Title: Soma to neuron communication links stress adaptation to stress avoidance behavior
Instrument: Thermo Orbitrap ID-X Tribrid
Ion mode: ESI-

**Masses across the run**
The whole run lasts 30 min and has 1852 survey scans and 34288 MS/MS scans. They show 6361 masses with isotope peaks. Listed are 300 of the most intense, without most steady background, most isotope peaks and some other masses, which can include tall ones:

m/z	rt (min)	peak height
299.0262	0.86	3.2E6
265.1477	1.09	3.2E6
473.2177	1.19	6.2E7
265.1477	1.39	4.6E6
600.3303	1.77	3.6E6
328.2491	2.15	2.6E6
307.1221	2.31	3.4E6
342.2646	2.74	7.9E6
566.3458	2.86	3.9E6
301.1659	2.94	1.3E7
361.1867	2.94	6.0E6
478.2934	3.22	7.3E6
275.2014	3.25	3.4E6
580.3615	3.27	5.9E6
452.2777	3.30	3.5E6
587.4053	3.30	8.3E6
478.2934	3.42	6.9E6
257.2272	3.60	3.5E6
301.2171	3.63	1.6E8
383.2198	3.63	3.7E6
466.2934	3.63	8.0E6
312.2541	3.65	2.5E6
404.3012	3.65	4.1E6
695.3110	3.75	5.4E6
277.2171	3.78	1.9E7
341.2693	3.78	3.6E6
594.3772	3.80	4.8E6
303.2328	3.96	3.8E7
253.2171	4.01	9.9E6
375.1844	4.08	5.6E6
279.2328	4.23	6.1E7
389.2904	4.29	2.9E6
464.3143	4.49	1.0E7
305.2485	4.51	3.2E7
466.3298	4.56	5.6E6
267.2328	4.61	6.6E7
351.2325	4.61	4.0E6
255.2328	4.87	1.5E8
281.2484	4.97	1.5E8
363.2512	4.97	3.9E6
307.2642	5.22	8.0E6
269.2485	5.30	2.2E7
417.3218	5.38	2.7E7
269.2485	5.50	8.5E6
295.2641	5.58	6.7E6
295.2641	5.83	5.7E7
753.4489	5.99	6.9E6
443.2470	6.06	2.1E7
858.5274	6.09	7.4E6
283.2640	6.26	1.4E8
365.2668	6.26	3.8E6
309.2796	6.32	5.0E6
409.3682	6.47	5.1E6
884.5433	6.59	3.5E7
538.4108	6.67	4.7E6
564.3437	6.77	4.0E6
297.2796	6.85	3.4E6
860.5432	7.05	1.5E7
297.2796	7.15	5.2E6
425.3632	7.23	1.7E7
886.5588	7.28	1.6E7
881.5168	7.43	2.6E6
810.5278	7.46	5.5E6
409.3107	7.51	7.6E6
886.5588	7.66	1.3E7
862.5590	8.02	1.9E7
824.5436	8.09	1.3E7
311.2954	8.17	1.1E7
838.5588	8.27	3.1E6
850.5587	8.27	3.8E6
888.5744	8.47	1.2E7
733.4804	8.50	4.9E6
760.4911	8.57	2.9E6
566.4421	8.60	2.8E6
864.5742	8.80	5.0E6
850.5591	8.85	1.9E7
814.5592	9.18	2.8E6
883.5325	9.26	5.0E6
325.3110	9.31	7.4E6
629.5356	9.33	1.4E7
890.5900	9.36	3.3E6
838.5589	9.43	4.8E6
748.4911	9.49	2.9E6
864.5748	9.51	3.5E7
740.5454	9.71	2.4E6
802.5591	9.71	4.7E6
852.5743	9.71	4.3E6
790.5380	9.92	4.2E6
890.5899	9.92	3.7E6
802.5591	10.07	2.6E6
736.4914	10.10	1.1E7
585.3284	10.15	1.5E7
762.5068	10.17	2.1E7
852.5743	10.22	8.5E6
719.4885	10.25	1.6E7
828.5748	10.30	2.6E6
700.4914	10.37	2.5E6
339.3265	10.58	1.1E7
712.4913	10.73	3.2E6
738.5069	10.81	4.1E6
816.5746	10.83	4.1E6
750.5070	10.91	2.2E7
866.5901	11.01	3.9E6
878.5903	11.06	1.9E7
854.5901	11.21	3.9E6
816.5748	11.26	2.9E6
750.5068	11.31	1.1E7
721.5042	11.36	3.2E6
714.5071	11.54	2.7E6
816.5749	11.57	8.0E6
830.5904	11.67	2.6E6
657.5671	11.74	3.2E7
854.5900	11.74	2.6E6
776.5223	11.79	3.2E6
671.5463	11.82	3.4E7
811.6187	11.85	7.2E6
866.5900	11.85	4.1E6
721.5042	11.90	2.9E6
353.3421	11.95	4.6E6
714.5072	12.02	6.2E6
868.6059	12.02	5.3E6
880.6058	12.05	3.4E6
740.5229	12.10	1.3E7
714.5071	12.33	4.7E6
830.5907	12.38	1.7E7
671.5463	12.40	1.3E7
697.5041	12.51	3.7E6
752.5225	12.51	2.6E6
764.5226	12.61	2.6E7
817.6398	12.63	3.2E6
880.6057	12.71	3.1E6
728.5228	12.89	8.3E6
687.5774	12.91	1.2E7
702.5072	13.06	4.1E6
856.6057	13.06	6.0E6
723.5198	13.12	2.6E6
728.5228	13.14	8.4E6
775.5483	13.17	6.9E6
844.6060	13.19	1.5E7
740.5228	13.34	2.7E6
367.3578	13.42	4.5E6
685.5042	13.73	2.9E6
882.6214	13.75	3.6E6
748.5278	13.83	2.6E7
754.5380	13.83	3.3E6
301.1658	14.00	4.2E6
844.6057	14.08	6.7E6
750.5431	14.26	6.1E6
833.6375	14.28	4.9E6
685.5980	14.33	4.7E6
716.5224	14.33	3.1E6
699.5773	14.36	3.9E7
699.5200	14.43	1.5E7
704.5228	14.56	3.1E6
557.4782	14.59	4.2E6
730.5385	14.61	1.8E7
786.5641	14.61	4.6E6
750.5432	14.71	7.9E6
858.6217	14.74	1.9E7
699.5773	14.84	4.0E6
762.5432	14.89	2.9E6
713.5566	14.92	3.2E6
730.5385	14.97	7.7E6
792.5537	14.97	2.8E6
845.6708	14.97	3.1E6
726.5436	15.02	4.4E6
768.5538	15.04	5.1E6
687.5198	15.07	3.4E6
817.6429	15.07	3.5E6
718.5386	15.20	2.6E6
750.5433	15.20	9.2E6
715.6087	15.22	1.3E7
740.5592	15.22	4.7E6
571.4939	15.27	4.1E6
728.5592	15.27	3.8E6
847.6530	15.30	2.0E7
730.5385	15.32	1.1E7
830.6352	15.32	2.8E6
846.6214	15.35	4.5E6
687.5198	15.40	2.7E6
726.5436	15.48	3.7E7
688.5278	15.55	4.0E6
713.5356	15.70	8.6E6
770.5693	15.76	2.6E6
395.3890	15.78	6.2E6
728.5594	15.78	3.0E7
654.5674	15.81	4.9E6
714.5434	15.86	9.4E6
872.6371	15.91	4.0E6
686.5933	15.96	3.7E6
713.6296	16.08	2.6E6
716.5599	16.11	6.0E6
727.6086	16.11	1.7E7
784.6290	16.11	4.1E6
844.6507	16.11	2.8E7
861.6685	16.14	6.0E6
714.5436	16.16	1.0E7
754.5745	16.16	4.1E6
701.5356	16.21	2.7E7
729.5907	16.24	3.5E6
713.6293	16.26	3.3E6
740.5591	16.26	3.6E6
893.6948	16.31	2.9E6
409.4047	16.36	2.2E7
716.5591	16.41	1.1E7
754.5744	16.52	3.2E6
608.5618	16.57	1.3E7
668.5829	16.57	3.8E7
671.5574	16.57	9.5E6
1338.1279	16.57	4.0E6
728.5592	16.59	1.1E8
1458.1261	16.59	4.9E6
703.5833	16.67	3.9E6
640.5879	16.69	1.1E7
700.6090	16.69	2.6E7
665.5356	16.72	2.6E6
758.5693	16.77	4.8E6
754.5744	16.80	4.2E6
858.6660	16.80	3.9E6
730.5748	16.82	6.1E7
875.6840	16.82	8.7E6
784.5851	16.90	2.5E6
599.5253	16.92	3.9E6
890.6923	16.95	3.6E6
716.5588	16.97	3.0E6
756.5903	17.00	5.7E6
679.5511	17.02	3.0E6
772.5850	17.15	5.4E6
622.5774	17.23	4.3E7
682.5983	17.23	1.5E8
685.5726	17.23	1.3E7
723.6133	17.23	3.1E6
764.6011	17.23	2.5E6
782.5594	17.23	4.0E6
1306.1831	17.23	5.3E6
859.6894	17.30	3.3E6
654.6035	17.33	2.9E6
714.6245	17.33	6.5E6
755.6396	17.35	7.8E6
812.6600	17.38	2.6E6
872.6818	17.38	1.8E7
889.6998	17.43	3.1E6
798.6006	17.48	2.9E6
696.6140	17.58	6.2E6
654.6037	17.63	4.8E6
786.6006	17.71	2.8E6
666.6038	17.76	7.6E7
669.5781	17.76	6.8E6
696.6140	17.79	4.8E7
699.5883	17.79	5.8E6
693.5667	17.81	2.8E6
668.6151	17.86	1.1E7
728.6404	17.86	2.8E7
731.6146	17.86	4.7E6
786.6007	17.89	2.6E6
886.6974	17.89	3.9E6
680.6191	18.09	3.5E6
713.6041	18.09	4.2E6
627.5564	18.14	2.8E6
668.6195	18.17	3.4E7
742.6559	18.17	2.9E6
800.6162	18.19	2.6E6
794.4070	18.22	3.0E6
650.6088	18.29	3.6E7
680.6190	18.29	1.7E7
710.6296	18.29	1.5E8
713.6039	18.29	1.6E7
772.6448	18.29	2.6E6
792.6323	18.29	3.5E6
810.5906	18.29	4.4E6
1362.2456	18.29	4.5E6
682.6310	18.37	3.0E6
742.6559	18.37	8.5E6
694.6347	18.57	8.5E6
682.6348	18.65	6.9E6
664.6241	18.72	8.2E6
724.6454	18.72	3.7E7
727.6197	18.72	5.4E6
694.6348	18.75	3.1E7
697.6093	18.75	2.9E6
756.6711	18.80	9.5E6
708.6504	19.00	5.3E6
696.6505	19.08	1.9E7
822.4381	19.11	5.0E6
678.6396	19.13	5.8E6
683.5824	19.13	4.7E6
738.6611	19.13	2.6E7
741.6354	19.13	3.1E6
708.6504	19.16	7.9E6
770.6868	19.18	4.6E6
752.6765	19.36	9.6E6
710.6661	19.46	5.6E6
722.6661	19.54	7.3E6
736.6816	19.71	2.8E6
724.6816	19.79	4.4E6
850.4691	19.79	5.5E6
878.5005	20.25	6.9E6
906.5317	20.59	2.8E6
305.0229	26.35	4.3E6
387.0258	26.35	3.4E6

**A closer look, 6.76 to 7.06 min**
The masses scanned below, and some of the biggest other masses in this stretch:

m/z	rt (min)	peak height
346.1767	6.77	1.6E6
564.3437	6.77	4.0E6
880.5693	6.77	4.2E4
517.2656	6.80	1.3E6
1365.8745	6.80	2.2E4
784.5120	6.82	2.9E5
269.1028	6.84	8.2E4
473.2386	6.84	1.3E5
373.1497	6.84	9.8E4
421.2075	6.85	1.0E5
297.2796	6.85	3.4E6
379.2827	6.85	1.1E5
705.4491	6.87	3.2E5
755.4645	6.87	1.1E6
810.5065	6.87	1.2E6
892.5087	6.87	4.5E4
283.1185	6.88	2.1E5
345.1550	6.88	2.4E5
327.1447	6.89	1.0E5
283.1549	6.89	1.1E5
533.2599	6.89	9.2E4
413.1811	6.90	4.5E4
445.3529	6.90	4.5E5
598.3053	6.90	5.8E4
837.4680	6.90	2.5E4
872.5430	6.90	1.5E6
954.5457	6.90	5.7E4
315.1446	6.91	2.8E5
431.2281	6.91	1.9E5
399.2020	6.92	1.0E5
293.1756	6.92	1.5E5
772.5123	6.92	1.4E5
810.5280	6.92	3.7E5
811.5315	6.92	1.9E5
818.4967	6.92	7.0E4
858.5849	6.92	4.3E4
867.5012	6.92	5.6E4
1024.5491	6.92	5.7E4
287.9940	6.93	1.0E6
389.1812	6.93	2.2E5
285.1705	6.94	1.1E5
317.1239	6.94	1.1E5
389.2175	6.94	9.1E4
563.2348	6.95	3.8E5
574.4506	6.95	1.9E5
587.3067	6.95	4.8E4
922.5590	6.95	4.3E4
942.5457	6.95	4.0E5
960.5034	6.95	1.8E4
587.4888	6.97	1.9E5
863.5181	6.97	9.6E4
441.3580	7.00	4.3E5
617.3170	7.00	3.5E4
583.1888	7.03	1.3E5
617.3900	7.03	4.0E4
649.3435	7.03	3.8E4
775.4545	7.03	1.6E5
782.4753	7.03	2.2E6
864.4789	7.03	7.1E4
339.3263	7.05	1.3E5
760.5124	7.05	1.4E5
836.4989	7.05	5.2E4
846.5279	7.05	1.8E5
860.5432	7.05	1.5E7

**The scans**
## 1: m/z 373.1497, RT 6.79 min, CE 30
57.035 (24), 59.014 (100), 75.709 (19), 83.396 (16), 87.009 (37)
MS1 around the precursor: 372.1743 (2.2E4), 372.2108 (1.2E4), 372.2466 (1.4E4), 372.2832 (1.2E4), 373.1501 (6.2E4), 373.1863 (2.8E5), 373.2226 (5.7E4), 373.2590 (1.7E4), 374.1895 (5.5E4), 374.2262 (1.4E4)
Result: Ion formula probably C17H25O9-. A better scan would help confirm this. The spectrum may be mixed.
Peak assignments: 57.035 C3H5O- | 59.014 C2H3O2- | 87.009 C3H3O3-

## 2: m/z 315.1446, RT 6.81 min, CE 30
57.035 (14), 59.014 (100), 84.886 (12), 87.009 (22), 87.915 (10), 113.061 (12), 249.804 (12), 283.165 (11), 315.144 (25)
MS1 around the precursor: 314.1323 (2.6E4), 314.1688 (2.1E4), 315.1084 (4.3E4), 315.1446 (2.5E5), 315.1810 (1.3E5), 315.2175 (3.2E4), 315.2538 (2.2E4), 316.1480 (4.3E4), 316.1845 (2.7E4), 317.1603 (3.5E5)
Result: Ion formula probably C15H23O7-.
Peak assignments: 57.035 C3H5O- | 59.014 C2H3O2- | 87.009 C3H3O3- | 113.061 C6H9O2- | 315.144 precursor

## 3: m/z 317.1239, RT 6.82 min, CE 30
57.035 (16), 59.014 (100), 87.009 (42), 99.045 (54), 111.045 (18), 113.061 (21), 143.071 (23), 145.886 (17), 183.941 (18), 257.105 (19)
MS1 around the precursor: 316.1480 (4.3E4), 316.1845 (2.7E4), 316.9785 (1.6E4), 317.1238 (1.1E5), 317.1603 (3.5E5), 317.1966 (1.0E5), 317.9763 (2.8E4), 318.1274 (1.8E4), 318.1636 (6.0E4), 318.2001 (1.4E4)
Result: Ion formula probably C14H21O8-. The spectrum may be mixed.
Peak assignments: 57.035 C3H5O- | 59.014 C2H3O2- | 87.009 C3H3O3- | 99.045 C5H7O2- | 111.045 C6H7O2- | 113.061 C6H9O2- | 143.071 C7H11O3-

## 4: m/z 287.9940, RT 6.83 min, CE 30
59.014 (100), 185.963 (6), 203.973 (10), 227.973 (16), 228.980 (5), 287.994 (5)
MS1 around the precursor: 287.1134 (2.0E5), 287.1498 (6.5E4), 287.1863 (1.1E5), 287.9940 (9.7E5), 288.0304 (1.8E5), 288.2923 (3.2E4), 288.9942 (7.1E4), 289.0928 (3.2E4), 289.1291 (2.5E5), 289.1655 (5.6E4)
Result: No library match. Ranked ion formulas (unconfirmed): C8H8N3O5P2-, score 0.67; C6H11NO8PS-, score 0.12. If right, neutral C8H9N3O5P2, [M-H]-. Under C8H8N3O5P2-: fragment formulas: 227.973 C6H4N3O3P2-, 203.973 C4H4N3O3P2-, 59.014 C2H3O2-. Neutral losses: C2H4O2 to 227.973.

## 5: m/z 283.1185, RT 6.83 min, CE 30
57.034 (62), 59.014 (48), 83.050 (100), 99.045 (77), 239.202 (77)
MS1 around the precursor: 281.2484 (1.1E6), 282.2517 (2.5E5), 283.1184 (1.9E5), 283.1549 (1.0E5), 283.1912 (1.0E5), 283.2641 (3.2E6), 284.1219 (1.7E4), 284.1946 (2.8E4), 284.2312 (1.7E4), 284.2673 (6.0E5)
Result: Ion formula probably C14H19O6-. A better scan would help confirm this. The spectrum may be mixed.
Peak assignments: 57.034 C3H5O- | 59.014 C2H3O2- | 83.050 C5H7O- | 99.045 C5H7O2-

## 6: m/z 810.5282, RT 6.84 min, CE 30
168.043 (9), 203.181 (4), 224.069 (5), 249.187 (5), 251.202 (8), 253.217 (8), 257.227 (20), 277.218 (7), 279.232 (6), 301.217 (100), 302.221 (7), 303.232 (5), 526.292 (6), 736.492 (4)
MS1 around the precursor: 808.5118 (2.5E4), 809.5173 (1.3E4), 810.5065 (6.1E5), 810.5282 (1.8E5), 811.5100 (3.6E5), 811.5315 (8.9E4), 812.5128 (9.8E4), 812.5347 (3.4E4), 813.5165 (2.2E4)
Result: Ion formula probably C44H77NO10P-. Likely class: Glycerophospholipids. The spectrum may be mixed.
Peak assignments: 168.043 C4H11NO4P- | 203.181 C15H23- | 224.069 C7H15NO5P- | 249.187 C16H25O2- | 251.202 C16H27O2- | 253.217 C16H29O2- | 257.227 C19H29- | 277.218 C18H29O2- | 279.232 C18H31O2- | 301.217 C20H29O2- | 303.232 C20H31O2- | 526.292 C27H45NO7P- | 736.492 C41H71NO8P- (C3H6O2 lost)

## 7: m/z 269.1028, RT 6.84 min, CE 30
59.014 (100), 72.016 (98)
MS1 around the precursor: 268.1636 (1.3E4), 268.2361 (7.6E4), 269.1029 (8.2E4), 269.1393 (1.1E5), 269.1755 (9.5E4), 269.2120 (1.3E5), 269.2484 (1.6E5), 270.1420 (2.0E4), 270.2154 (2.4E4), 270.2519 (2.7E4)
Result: Ion formula probably C13H17O6-. A better scan would help confirm this. The spectrum may be mixed.
Peak assignments: 59.014 C2H3O2-
Structure candidates for C12H16O4 [M+HCOO]-, most likely first: benzyl (2R)-2,3-dihydroxy-3-methylbutanoate, CC(C)(O)C(O)C(=O)OCc1ccccc1, p=0.11 | not listed, p=0.89

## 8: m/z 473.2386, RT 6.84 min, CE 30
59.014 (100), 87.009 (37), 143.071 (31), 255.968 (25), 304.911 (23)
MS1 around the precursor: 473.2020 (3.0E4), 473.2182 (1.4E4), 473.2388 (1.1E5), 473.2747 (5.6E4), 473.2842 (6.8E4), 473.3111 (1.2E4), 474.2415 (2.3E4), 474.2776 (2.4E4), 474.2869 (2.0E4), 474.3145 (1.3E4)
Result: Ion formula probably C23H37O10-. Another ion of the same compound would help confirm this. The spectrum may be mixed.
Peak assignments: 59.014 C2H3O2- | 87.009 C3H3O3- | 143.071 C7H11O3-

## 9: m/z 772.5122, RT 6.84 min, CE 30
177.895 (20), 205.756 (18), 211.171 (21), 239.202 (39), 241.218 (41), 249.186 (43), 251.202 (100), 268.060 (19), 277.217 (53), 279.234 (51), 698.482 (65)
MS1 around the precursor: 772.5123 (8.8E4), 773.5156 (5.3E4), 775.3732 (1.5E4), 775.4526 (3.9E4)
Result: Ion formula probably C41H75NO10P-. Likely class: Glycerophospholipids.
Peak assignments: 211.171 C13H23O2- | 239.202 C15H27O2- | 241.218 C15H29O2- | 249.186 C16H25O2- | 251.202 C16H27O2- | 277.217 C18H29O2- | 279.234 C18H31O2-

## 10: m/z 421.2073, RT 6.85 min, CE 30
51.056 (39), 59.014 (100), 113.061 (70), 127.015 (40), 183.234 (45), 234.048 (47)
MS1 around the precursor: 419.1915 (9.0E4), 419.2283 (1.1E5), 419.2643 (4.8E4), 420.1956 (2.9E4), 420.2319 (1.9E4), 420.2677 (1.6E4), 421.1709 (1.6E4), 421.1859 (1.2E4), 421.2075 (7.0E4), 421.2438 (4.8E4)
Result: Ion formula probably C19H33O10-. A better scan would help confirm this. Much of the strong signal is not assigned to this ion. The spectrum may be mixed.

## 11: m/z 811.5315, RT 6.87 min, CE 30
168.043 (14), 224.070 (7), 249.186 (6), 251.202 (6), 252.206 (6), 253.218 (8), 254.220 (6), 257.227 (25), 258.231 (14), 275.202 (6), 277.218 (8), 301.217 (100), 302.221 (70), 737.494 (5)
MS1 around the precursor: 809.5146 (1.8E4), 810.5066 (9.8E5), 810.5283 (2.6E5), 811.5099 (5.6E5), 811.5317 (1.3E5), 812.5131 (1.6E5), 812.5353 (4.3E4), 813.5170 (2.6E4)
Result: Ion formula probably C44H77NO10P-. Likely class: Glycerophospholipids. What was isolated is the M+1 isotope of that ion. The spectrum may be mixed.

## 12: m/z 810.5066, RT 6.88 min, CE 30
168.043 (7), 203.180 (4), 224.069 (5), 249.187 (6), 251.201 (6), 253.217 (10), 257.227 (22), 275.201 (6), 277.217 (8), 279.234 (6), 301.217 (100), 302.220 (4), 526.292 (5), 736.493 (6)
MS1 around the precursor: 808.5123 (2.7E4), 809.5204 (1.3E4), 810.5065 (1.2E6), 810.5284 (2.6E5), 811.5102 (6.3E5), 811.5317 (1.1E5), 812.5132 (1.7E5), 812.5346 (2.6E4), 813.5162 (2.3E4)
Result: C47H73NO8P-; most likely C47H74NO8P as [M-H]-. No structure assigned. Likely class: Glycerophospholipids.
Peak assignments: 168.043 C4H11NO4P- | 203.180 C15H23- | 224.069 C7H15NO5P- | 249.187 C16H25O2- | 251.201 C16H27O2- | 253.217 C16H29O2- | 257.227 C19H29- | 275.201 C18H27O2- | 277.217 C18H29O2- | 279.234 C18H31O2- | 301.217 C20H29O2- | 526.292 C27H45NO7P-

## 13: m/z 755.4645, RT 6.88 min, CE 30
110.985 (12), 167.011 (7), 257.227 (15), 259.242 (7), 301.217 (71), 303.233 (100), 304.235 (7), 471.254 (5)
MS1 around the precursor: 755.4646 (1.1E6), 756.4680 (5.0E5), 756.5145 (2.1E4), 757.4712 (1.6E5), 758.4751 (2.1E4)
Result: C44H68O8P-; most likely C44H69O8P as [M-H]-. No structure assigned. Likely class: Glycerophospholipids.
Peak assignments: 110.985 CH4O4P- | 167.011 C4H8O5P- | 257.227 C19H29- | 259.242 C19H31- | 301.217 C20H29O2- | 303.233 C20H31O2-
Structure candidates for C44H69O8P [M-H]-, most likely first: CCC=CCC=CCC=CCC=CCC=CCCCC(=O)OC(COC(=O)CCCC=CCC=CCC=CCC=CCCCCC)COP(=O)(O)OC (in silico), p=0.15 | not listed, p=0.85

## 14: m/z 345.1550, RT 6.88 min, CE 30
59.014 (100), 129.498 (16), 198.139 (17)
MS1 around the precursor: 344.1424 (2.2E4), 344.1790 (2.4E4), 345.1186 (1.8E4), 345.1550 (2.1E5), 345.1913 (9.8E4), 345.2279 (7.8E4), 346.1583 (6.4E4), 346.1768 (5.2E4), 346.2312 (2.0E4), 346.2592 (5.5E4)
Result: The ion is C16H25O8-. A better scan would help confirm this.
Peak assignments: 59.014 C2H3O2-

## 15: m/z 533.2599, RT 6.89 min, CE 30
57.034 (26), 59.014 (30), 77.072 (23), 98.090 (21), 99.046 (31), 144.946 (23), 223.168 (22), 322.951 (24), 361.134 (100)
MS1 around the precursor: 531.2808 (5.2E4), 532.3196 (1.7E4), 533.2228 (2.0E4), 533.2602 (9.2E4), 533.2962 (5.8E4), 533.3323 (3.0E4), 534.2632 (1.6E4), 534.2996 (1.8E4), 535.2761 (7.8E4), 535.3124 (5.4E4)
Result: Ion formula probably C25H41O12-. Another ion of the same compound would help confirm this. The spectrum may be mixed.

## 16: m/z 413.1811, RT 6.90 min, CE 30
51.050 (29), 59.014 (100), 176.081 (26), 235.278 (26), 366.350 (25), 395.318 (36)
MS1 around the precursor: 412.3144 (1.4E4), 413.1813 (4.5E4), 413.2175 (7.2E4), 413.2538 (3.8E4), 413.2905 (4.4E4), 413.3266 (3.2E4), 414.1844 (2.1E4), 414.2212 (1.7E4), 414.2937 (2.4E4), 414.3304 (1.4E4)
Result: Ion formula probably C20H29O9-. A better scan would help confirm this. Much of the strong signal is not assigned to this ion. The spectrum may be mixed.

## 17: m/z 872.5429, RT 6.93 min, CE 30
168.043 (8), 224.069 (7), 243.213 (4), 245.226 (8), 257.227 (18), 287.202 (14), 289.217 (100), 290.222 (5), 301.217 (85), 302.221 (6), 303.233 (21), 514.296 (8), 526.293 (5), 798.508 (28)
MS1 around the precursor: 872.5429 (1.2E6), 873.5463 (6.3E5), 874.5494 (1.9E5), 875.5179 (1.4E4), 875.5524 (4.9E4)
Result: [M+CH3COO]- of PC 19:4_20:5, C47H76NO8P (rule-based lipid annotation).
Peak assignments: 168.043 C4H11NO4P- | 224.069 C7H15NO5P- | 257.227 C19H29- | 287.202 C19H27O2- | 289.217 C19H29O2- | 301.217 C20H29O2- | 303.233 C20H31O2- | 526.293 C27H45NO7P- | 798.508 C46H73NO8P- (C3H6O2 lost)

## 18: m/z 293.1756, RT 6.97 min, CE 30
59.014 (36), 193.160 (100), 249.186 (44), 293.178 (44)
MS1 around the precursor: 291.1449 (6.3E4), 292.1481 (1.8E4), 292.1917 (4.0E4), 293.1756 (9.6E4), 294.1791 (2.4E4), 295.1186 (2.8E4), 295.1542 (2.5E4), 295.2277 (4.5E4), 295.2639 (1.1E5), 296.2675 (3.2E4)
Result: C17H25O4-; most likely C17H26O4 as [M-H]-. No structure assigned.
Peak assignments: 59.014 C2H3O2- | 193.160 C13H21O- | 249.186 C16H25O2- (CO2 lost) | 293.178 precursor

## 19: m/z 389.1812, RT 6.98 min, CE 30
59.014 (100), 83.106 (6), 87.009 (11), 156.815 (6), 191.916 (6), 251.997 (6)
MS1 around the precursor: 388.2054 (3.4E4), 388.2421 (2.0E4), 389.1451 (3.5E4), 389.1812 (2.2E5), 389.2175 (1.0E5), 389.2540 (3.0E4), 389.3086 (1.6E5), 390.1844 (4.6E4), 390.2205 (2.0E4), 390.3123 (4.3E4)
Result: Ion formula probably C18H29O9-. The spectrum may be mixed.
Peak assignments: 59.014 C2H3O2- | 87.009 C3H3O3-

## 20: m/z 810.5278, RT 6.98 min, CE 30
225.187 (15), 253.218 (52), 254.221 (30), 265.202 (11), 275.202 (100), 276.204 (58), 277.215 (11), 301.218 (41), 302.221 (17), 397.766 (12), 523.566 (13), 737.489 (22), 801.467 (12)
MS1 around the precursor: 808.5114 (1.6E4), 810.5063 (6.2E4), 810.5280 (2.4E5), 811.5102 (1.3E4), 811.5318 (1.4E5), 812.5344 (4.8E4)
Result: Ion formula probably C44H77NO10P-.
Peak assignments: 253.218 C16H29O2- | 265.202 C13H29O5- | 275.202 C18H27O2- | 301.218 C20H29O2-

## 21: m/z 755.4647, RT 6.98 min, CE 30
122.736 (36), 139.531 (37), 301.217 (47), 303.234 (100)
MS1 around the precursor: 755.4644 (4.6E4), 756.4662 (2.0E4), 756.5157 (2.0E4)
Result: The ion is C44H68O8P-. A better scan would help confirm this.

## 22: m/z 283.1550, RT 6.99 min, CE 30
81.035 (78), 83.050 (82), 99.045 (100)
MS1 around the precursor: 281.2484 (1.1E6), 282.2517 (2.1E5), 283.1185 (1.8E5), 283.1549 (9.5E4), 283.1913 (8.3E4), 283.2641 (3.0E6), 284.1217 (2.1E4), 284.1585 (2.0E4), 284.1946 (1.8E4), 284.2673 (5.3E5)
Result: C15H23O5-; most likely C15H24O5 as [M-H]-. No structure assigned. The spectrum may be mixed.
Peak assignments: 81.035 C5H5O- | 83.050 C5H7O- | 99.045 C5H7O2-

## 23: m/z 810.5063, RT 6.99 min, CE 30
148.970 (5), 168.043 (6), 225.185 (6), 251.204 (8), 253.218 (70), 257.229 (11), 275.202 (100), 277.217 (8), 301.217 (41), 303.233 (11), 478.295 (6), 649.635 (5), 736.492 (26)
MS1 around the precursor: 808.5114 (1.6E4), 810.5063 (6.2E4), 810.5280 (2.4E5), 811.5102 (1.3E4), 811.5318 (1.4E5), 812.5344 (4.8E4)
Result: C47H73NO8P-; most likely C47H74NO8P as [M-H]-. No structure assigned. Likely class: Glycerophospholipids.
Peak assignments: 168.043 C4H11NO4P- | 225.185 C14H25O2- | 253.218 C16H29O2- | 275.202 C18H27O2- | 277.217 C18H29O2- | 301.217 C20H29O2- | 303.233 C20H31O2- | 478.295 C30H40NO4-

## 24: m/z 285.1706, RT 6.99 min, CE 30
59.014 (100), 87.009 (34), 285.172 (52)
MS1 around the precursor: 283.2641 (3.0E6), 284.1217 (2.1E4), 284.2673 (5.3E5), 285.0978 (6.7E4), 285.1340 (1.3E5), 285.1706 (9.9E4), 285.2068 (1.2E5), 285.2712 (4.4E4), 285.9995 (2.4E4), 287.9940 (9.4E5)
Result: The ion is C15H25O5-.
Peak assignments: 59.014 C2H3O2- | 87.009 C3H3O3- | 285.172 precursor

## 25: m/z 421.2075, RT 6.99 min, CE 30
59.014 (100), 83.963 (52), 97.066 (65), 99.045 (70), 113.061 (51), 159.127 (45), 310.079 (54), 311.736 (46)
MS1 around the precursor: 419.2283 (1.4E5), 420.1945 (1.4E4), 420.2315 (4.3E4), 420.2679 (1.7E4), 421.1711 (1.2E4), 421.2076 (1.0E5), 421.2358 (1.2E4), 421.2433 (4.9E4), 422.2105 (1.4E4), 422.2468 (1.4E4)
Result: Ion formula probably C19H33O10-. A better scan would help confirm this.
Peak assignments: 59.014 C2H3O2- | 97.066 C6H9O- | 99.045 C5H7O2- | 113.061 C6H9O2-

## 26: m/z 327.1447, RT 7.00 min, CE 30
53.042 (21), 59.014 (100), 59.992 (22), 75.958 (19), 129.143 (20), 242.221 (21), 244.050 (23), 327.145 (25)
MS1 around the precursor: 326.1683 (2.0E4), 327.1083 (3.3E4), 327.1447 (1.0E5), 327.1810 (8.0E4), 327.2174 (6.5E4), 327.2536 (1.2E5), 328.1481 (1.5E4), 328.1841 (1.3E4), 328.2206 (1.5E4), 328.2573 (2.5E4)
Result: Ion formula probably C16H23O7-. A better scan would help confirm this. The spectrum may be mixed.

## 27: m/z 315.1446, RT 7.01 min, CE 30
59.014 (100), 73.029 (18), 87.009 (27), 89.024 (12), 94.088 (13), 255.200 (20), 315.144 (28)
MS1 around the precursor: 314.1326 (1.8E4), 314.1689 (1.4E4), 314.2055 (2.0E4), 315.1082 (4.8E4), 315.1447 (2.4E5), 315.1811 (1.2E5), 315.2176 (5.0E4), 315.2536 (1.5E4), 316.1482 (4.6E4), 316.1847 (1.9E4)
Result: Ion formula probably C15H23O7-.
Peak assignments: 59.014 C2H3O2- | 73.029 C3H5O2- | 87.009 C3H3O3- | 89.024 C3H5O3- | 315.144 precursor

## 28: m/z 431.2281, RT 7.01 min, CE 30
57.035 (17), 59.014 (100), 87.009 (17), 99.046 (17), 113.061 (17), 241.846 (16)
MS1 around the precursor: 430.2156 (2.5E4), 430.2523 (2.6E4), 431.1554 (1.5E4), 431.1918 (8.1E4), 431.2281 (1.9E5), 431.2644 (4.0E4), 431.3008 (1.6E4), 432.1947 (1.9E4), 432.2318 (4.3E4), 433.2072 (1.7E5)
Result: The ion is C21H35O9-.
Peak assignments: 57.035 C3H5O- | 59.014 C2H3O2- | 87.009 C3H3O3- | 99.046 C5H7O2- | 113.061 C6H9O2-

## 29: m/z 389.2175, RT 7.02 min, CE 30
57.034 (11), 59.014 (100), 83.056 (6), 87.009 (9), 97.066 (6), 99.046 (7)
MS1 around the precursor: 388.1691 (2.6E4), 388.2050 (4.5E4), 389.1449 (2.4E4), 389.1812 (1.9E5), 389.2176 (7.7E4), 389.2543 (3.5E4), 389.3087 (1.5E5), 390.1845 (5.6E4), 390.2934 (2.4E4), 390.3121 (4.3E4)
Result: The ion is C19H33O8-.
Peak assignments: 57.034 C3H5O- | 59.014 C2H3O2- | 87.009 C3H3O3- | 97.066 C6H9O- | 99.046 C5H7O2-

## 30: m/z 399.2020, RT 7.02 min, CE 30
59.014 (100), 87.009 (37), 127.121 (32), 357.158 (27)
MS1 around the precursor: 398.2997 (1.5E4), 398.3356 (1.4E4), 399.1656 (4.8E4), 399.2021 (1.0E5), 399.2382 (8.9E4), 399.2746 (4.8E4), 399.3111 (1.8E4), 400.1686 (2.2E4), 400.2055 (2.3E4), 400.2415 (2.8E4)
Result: The ion is C20H31O8-.
Peak assignments: 59.014 C2H3O2- | 87.009 C3H3O3-

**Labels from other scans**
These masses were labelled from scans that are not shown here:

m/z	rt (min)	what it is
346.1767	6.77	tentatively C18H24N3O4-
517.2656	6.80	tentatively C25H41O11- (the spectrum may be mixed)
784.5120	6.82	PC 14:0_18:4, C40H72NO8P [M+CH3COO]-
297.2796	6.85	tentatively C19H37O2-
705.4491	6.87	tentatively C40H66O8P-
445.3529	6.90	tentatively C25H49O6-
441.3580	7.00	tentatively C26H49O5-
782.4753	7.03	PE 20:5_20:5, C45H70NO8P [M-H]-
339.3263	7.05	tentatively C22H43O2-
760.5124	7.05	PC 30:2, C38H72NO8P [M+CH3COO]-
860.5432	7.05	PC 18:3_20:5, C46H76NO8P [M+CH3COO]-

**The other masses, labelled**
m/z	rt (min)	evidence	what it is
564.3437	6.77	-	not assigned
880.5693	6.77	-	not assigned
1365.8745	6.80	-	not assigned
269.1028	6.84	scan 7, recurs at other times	tentatively C13H17O6- (the spectrum may be mixed) (perhaps background, or a peak's tail)
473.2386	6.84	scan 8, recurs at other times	tentatively C23H37O10- (the spectrum may be mixed) (perhaps background, or a peak's tail)
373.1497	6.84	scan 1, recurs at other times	tentatively C17H25O9- (the spectrum may be mixed) (perhaps background, or a peak's tail)
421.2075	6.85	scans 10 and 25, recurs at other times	tentatively C19H33O10- (the spectrum may be mixed) (perhaps background, or a peak's tail)
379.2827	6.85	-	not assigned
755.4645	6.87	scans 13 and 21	probably C44H69O8P [M-H]-
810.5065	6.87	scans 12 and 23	probably C47H74NO8P [M-H]-
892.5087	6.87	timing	probably [M-H+CH3COONa]- of the molecule that gives 810.5065 (C47H74NO8P)
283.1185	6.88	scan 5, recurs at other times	tentatively C14H19O6- (the spectrum may be mixed) (perhaps background, or a peak's tail)
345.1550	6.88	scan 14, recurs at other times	probably C16H25O8- (perhaps background, or a peak's tail)
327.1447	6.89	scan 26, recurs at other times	tentatively C16H23O7- (the spectrum may be mixed) (perhaps background, or a peak's tail)
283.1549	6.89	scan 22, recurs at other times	probably C15H24O5 [M-H]- (the spectrum may be mixed) (perhaps background, or a peak's tail)
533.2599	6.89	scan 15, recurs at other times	tentatively C25H41O12- (the spectrum may be mixed) (perhaps background, or a peak's tail)
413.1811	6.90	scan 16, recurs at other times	tentatively C20H29O9- (the spectrum may be mixed) (perhaps background, or a peak's tail)
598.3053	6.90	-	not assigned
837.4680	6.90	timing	probably [M-H+CH3COONa]- of the molecule that gives 755.4645 (C44H69O8P)
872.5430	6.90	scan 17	PC 19:4_20:5, C47H76NO8P [M+CH3COO]-
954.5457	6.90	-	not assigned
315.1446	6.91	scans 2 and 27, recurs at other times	tentatively C15H23O7- (perhaps background, or a peak's tail)
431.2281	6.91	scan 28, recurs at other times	C21H35O9- (perhaps background, or a peak's tail)
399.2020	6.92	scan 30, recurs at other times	C20H31O8- (perhaps background, or a peak's tail)
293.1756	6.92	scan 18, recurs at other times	probably C17H26O4 [M-H]- (perhaps background, or a peak's tail)
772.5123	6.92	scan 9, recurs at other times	tentatively C41H75NO10P- (perhaps background, or a peak's tail)
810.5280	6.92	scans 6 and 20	tentatively C44H77NO10P- (the spectrum may be mixed)
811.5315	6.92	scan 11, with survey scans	probably an isotope peak of 810.5280
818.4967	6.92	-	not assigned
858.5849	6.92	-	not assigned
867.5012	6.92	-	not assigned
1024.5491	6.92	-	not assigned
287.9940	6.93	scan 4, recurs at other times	not assigned (perhaps background, or a peak's tail)
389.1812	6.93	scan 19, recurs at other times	tentatively C18H29O9- (the spectrum may be mixed) (perhaps background, or a peak's tail)
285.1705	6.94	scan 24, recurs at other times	C15H25O5- (perhaps background, or a peak's tail)
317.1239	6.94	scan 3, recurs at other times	tentatively C14H21O8- (the spectrum may be mixed) (perhaps background, or a peak's tail)
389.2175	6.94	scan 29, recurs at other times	C19H33O8- (perhaps background, or a peak's tail)
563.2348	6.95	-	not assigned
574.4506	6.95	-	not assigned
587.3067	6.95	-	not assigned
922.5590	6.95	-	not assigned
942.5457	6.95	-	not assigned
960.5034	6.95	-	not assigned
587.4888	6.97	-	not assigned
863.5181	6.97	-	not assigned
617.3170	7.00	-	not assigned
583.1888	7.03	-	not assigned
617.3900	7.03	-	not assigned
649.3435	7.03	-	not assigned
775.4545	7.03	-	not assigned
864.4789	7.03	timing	probably [M-H+CH3COONa]- of the molecule that gives 782.4753 (PE 20:5_20:5)
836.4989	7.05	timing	probably [M+Cl]- of the molecule that gives 860.5432 (PC 18:3_20:5)
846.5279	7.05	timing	probably [M+HCOO]- of the molecule that gives 860.5432 (PC 18:3_20:5)

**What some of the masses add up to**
- At 6.87 min, 2 masses probably come from one molecule, C47H74NO8P: 810.5065 [M-H]- and 892.5087 [M-H+CH3COONa]-.
- At 6.87 min, 2 masses probably come from one molecule, C44H69O8P: 755.4645 [M-H]- and 837.4680 [M-H+CH3COONa]-.
- At 7.03 min, 2 masses probably come from one molecule, PE 20:5_20:5 (C45H70NO8P): 782.4753 [M-H]- and 864.4789 [M-H+CH3COONa]-.
- At 7.05 min, 3 masses probably come from one molecule, PC 18:3_20:5 (C46H76NO8P): 860.5432 [M+CH3COO]-, 846.5279 [M+HCOO]- and 836.4989 [M+Cl]-.